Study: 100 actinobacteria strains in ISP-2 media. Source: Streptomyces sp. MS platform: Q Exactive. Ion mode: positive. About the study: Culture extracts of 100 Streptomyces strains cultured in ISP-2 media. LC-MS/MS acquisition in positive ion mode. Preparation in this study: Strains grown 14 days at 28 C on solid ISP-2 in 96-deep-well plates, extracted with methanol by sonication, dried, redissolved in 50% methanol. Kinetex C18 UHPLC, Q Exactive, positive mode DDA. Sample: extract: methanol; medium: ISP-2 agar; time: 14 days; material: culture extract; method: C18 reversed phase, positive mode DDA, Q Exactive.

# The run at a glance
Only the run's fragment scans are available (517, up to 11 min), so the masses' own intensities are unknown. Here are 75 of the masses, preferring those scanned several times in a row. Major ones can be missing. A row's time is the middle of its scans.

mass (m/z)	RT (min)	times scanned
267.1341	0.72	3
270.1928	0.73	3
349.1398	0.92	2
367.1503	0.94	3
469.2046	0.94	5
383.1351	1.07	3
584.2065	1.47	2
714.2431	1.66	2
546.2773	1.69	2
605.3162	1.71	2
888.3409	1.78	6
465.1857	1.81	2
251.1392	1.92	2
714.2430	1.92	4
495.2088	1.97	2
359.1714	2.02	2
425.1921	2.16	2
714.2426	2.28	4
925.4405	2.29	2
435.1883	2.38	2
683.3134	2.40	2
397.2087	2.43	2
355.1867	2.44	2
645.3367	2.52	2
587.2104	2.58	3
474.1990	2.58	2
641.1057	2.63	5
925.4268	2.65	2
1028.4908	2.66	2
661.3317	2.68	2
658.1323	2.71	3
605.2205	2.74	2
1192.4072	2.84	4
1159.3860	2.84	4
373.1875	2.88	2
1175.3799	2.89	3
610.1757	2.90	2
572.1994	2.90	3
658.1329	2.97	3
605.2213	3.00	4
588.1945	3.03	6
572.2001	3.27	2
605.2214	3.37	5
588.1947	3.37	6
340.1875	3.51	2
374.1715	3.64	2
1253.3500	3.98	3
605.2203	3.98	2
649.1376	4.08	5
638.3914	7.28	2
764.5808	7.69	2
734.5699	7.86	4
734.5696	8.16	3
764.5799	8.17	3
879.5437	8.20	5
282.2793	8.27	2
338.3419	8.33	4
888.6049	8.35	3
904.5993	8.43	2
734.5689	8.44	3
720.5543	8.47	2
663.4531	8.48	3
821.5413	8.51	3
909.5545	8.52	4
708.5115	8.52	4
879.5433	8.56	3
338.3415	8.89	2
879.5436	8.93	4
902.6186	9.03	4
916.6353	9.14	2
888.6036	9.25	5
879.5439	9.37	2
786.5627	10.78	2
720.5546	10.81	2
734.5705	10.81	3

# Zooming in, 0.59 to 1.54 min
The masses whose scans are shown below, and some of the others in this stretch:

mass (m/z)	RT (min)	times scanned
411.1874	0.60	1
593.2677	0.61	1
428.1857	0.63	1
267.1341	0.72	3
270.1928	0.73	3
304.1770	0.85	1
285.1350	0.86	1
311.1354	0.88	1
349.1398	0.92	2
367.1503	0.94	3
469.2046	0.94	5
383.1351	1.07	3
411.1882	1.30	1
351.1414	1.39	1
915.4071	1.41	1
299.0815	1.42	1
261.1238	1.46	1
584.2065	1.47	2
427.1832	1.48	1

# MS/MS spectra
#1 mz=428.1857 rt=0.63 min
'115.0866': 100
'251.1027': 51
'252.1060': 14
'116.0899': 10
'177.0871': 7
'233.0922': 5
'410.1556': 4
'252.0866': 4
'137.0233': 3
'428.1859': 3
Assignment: Fragments with one fitting formula: 115.0866 C5H11N2O+. Ranked ion formulas (unconfirmed): C19H30N3O6S+, score 0.32. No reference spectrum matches.

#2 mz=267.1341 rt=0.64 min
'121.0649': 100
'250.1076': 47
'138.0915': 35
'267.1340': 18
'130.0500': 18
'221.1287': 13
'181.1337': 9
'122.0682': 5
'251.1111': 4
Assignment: Likely gamma-glutamyltyramine, NC(CCC(=O)NCCc1ccc(O)cc1)C(=O)O (C13H18N2O4, [M+H]+). Confidence 0.71.
Assigned peaks:
267.1340 precursor
250.1076 C13H16NO4+ loss of NH3
221.1287 C12H17N2O2+ loss of CH2O2
181.1337 C10H17N2O+ loss of C3H2O3
138.0915 C8H12NO+ (*NCCc1ccc(O)cc1)
130.0500 C5H8NO3+ (*C(=O)CCC(N)C(=O)O)
121.0649 C8H9O+ (*CCc1ccc(O)cc1)
Possible structures for C13H18N2O4 [M+H]+ (probability):
71% gamma-glutamyltyramine, NC(CCC(=O)NCCc1ccc(O)cc1)C(=O)O
3% NC(=O)CCC(NCCc1ccc(O)cc1)C(=O)O
26% not listed

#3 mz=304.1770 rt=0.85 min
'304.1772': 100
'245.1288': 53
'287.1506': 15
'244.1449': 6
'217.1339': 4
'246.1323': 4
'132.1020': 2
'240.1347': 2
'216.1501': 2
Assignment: Likely N=C(N)NCCCC1NC(=O)C(Cc2ccccc2)NC1=O or a close isomer (C15H21N5O2, [M+H]+). Confidence 0.73.
Assigned peaks:
304.1772 precursor
287.1506 C15H19N4O2+ loss of NH3
245.1288 C14H17N2O2+ loss of CH5N3
244.1449 C14H18N3O+ loss of CH4N2O
217.1339 C13H17N2O+ loss of C2H5N3O
132.1020 C6H14NO2+

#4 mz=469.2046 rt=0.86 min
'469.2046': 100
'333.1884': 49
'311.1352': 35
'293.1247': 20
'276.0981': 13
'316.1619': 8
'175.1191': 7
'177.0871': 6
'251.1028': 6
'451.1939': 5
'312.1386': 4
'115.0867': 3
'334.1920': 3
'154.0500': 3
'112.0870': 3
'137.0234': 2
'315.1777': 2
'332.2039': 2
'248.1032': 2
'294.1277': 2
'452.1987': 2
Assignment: Ion C19H29N6O8+, likely [M+H]+ of C19H28N6O8; structure open. Confidence 0.99.
Assigned peaks:
469.2046 precursor
451.1939 C19H27N6O7+ loss of H2O
333.1884 C12H25N6O5+
316.1619 C12H22N5O5+
311.1352 C13H19N4O5+
276.0981 C13H14N3O4+
177.0871 C6H13N2O4+
175.1191 C6H15N4O2+
154.0500 C7H8NO3+
137.0234 C7H5O3+
115.0867 C5H11N2O+
112.0870 C5H10N3+
Possible structures for C19H28N6O8 [M+H]+ (probability):
16% N=C(N)NCCCC(NC(=O)c1cccc(O)c1O)C(=O)NC(CCCN(O)C=O)C(=O)O (in silico)
84% not listed

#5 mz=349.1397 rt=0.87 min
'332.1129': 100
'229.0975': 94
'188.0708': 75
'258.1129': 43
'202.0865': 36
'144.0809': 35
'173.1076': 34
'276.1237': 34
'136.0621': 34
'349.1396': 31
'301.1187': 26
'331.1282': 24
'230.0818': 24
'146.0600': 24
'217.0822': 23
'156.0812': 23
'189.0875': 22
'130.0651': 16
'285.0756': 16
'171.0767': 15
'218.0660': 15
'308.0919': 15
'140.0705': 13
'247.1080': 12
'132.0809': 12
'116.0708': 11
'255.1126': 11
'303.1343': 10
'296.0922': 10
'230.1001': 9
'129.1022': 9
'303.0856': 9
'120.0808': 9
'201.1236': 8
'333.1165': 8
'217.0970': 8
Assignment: Tentative composition C17H21N2O6+. This scan alone may not settle the call. Confidence 0.87.
Assigned peaks:
349.1396 precursor
332.1129 C17H18NO6+ loss of NH3
331.1282 C17H19N2O5+ loss of H2O
303.1343 C16H19N2O4+ loss of CH2O2
303.0856 C16H15O6+ loss of CH6N2
301.1187 C16H17N2O4+ loss of CH4O2
296.0922 C17H14NO4+ loss of 2 H2O + NH3
285.0756 C16H13O5+
276.1237 C15H18NO4+ loss of C2H3NO2
258.1129 C15H16NO3+ loss of C2H5NO3
255.1126 C15H15N2O2+ loss of C2H6O4
247.1080 C13H15N2O3+
230.0818 C13H12NO3+
229.0975 C13H13N2O2+
218.0660 C8H12NO6+
217.0970 C12H13N2O2+
217.0822 C8H13N2O5+
202.0865 C12H12NO2+
201.1236 C9H17N2O3+
189.0875 C7H13N2O4+
188.0708 C11H10NO2+
173.1076 C11H13N2+
171.0767 C7H11N2O3+
156.0812 C11H10N+
146.0600 C9H8NO+
144.0809 C10H10N+
140.0705 C7H10NO2+
132.0809 C9H10N+
130.0651 C9H8N+
129.1022 C6H13N2O+
120.0808 C8H10N+
116.0708 C5H10NO2+

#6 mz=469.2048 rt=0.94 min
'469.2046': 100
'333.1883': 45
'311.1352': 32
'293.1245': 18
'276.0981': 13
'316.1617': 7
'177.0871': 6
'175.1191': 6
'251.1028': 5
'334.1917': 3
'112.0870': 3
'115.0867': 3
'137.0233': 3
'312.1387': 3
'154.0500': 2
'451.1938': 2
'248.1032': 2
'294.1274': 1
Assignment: Ion C19H29N6O8+, likely [M+H]+ of C19H28N6O8; structure open. Confidence 0.99.
Assigned peaks:
469.2046 precursor
451.1938 C19H27N6O7+ loss of H2O
333.1883 C12H25N6O5+
316.1617 C12H22N5O5+
311.1352 C13H19N4O5+
276.0981 C13H14N3O4+
248.1032 C12H14N3O3+
177.0871 C6H13N2O4+
175.1191 C6H15N4O2+
154.0500 C7H8NO3+
137.0233 C7H5O3+
115.0867 C5H11N2O+
112.0870 C5H10N3+
Possible structures for C19H28N6O8 [M+H]+ (probability):
16% N=C(N)NCCCC(NC(=O)c1cccc(O)c1O)C(=O)NC(CCCN(O)C=O)C(=O)O (in silico)
84% not listed

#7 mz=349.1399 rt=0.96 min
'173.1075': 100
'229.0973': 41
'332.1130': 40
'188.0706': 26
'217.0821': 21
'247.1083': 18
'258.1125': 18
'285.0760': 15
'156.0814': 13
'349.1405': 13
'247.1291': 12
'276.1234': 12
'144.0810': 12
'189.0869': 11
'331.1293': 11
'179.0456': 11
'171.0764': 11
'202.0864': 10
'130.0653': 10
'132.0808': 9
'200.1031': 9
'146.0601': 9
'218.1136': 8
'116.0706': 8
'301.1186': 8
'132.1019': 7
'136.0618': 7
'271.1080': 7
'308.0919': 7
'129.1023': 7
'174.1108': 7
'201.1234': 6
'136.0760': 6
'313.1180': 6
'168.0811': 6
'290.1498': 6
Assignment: Ion formula C17H21N2O6+; adduct and structure open. Confidence 1.00.
Assigned peaks:
349.1405 precursor
332.1130 C17H18NO6+ loss of NH3
331.1293 C17H19N2O5+ loss of H2O
313.1180 C17H17N2O4+ loss of 2 H2O
301.1186 C16H17N2O4+ loss of CH4O2
285.0760 C16H13O5+
276.1234 C15H18NO4+ loss of C2H3NO2
271.1080 C15H15N2O3+ loss of C2H6O3
258.1125 C15H16NO3+ loss of C2H5NO3
247.1083 C13H15N2O3+
229.0973 C13H13N2O2+
217.0821 C8H13N2O5+
202.0864 C12H12NO2+
201.1234 C9H17N2O3+
189.0869 C7H13N2O4+
188.0706 C11H10NO2+
179.0456 C8H7N2O3+
173.1075 C11H13N2+
171.0764 C7H11N2O3+
168.0811 C12H10N+
156.0814 C11H10N+
146.0601 C9H8NO+
144.0810 C10H10N+
136.0760 C8H10NO+
132.1019 C6H14NO2+
132.0808 C9H10N+
130.0653 C9H8N+
129.1023 C6H13N2O+
116.0706 C5H10NO2+

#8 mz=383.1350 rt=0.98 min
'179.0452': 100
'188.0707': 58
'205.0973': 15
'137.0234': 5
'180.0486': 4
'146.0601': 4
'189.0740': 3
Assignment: Ion C19H19N4O5+, likely [M+H]+ of C19H18N4O5; structure open. Confidence 0.73.
Assigned peaks:
205.0973 C11H13N2O2+
188.0707 C11H10NO2+
179.0452 C8H7N2O3+
146.0601 C9H8NO+
137.0234 C7H5O3+

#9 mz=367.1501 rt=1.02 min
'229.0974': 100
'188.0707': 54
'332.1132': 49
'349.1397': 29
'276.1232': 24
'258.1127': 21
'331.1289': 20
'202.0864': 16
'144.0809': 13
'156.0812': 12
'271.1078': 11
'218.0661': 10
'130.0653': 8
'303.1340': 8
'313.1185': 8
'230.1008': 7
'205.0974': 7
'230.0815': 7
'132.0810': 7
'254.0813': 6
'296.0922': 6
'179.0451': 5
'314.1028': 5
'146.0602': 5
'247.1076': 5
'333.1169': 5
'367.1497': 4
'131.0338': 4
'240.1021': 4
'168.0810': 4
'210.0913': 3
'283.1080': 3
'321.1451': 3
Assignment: Likely 1-beta-D-Glucopyranosyl-L-tryptophan, NC(Cc1cn(C2OC(CO)C(O)C(O)C2O)c2ccccc12)C(=O)O or a close isomer (C17H22N2O7, [M+H]+). Confidence 0.84.
Assigned peaks:
367.1497 precursor
349.1397 C17H21N2O6+ loss of H2O
332.1132 C17H18NO6+ loss of H2O + NH3
331.1289 C17H19N2O5+ loss of 2 H2O
314.1028 C17H16NO5+ loss of 2 H2O + NH3
313.1185 C17H17N2O4+ loss of 3 H2O
303.1340 C16H19N2O4+ loss of CH2O2 + H2O
296.0922 C17H14NO4+
276.1232 C15H18NO4+ loss of C2H5NO3
271.1078 C15H15N2O3+
258.1127 C15H16NO3+
254.0813 C15H12NO3+
247.1076 C13H15N2O3+
230.0815 C13H12NO3+
229.0974 C13H13N2O2+
218.0661 C8H12NO6+
205.0974 C11H13N2O2+
202.0864 C12H12NO2+
188.0707 C11H10NO2+
179.0451 C8H7N2O3+
156.0812 C11H10N+
146.0602 C9H8NO+
144.0809 C10H10N+
132.0810 C9H10N+
131.0338 C5H7O4+
130.0653 C9H8N+

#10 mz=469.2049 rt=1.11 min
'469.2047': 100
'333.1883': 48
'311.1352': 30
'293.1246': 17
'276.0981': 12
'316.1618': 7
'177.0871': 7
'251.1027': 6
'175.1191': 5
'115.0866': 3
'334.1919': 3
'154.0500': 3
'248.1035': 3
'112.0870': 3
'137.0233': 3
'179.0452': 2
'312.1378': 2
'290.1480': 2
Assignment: Ion C19H29N6O8+, likely [M+H]+ of C19H28N6O8; structure open. Confidence 0.99.
Assigned peaks:
469.2047 precursor
333.1883 C12H25N6O5+
316.1618 C12H22N5O5+
311.1352 C13H19N4O5+
276.0981 C13H14N3O4+
248.1035 C12H14N3O3+
179.0452 C8H7N2O3+
177.0871 C6H13N2O4+
175.1191 C6H15N4O2+
154.0500 C7H8NO3+
137.0233 C7H5O3+
115.0866 C5H11N2O+
112.0870 C5H10N3+
Possible structures for C19H28N6O8 [M+H]+ (probability):
16% N=C(N)NCCCC(NC(=O)c1cccc(O)c1O)C(=O)NC(CCCN(O)C=O)C(=O)O (in silico)
84% not listed

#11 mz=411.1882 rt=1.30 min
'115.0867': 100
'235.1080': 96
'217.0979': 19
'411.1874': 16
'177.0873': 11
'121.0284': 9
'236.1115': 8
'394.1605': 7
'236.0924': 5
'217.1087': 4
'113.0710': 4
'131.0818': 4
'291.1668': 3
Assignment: Tentative composition C18H27N4O7+. Confidence 0.51.
Assigned peaks:
411.1874 precursor
394.1605 C18H24N3O7+ loss of NH3
236.0924 C12H14NO4+
235.1080 C12H15N2O3+
217.0979 C12H13N2O2+
177.0873 C6H13N2O4+
121.0284 C7H5O2+
115.0867 C5H11N2O+

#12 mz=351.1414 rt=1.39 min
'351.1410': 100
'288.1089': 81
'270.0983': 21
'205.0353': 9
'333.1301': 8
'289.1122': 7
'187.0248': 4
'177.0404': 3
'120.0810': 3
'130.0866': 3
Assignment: Tentative composition C16H24NaO7+. This ion alone may not settle the call. Much of the strong signal is not assigned to this ion.

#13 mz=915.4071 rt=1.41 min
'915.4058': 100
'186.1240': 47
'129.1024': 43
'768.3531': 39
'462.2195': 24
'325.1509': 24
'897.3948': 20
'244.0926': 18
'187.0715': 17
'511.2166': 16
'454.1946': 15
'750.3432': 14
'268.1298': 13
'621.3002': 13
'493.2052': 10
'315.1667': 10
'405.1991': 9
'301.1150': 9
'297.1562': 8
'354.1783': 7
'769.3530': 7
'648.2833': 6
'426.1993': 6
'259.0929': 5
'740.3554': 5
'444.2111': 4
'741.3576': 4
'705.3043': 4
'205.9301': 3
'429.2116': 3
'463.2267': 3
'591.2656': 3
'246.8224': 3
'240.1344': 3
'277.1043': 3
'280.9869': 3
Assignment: Mass differences fit H2O to 897.3948, C6H10O4 to 769.3530. Fragments with one fitting formula: 129.1024 C6H13N2O+. Formula: undetermined. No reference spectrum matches.

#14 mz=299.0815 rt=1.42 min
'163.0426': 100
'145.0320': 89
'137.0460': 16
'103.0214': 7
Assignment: [M+H]+ of C11H14N4O4S; a weak lead is 5'-Methylthioinosine, CSCC1OC(n2cnc3c(=O)[nH]cnc32)C(O)C1O or something close to it. Confidence 0.65.
Assigned peaks:
163.0426 C6H11O3S+
145.0320 C6H9O2S+
137.0460 C5H5N4O+
103.0214 C4H7OS+
Possible structures for C11H14N4O4S [M+H]+ (probability):
26% 5'-Methylthioinosine, CSCC1OC(n2cnc3c(=O)[nH]cnc32)C(O)C1O
4% CSC1OC(Cn2cnc3c(=O)[nH]cnc32)C(O)C1O
3% CSC1C(O)C(CO)OC1n1cnc2c(=O)[nH]cnc21
67% not listed

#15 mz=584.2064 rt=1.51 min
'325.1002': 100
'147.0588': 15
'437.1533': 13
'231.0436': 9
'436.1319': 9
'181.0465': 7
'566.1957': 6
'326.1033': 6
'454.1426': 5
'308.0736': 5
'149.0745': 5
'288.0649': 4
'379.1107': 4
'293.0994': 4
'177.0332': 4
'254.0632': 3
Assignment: Tentative composition C21H38N5O10S2+. Confidence 0.52.
Assigned peaks:
566.1957 C21H36N5O9S2+ loss of H2O
454.1426 C15H28N5O7S2+
149.0745 C5H13N2OS+
147.0588 C5H11N2OS+

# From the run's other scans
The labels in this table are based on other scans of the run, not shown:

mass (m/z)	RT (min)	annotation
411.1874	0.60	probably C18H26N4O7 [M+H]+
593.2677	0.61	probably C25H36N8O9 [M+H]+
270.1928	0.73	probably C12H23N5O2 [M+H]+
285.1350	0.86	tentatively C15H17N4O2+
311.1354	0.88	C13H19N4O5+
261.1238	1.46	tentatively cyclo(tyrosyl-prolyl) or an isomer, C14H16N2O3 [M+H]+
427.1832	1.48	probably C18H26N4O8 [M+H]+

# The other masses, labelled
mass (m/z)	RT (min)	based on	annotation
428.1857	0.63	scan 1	unknown
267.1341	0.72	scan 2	likely gamma-glutamyltyramine, C13H18N2O4 [M+H]+
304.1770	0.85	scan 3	likely N=C(N)NCCCC1NC(=O)C(Cc2ccccc2)NC1=O or an isomer, C15H21N5O2 [M+H]+
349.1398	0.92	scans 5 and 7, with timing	probably [M+H-H2O]+ of the molecule that gives 367.1503 (likely 1-beta-D-Glucopyranosyl-L-tryptophan or an isomer)
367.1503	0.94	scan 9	likely 1-beta-D-Glucopyranosyl-L-tryptophan or an isomer, C17H22N2O7 [M+H]+
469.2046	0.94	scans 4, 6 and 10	probably C19H28N6O8 [M+H]+
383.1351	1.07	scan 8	probably C19H18N4O5 [M+H]+
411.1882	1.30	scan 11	tentatively C18H27N4O7+
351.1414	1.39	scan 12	tentatively C16H24NaO7+ (the spectrum may be mixed)
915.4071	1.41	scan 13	unknown
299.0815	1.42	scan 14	tentatively 5'-Methylthioinosine or an isomer, C11H14N4O4S [M+H]+
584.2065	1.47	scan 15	tentatively C21H38N5O10S2+

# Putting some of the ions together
- At 0.94 min, 2 masses probably come from one molecule, likely 1-beta-D-Glucopyranosyl-L-tryptophan or an isomer (C17H22N2O7): 367.1503 [M+H]+ and 349.1398 [M+H-H2O]+.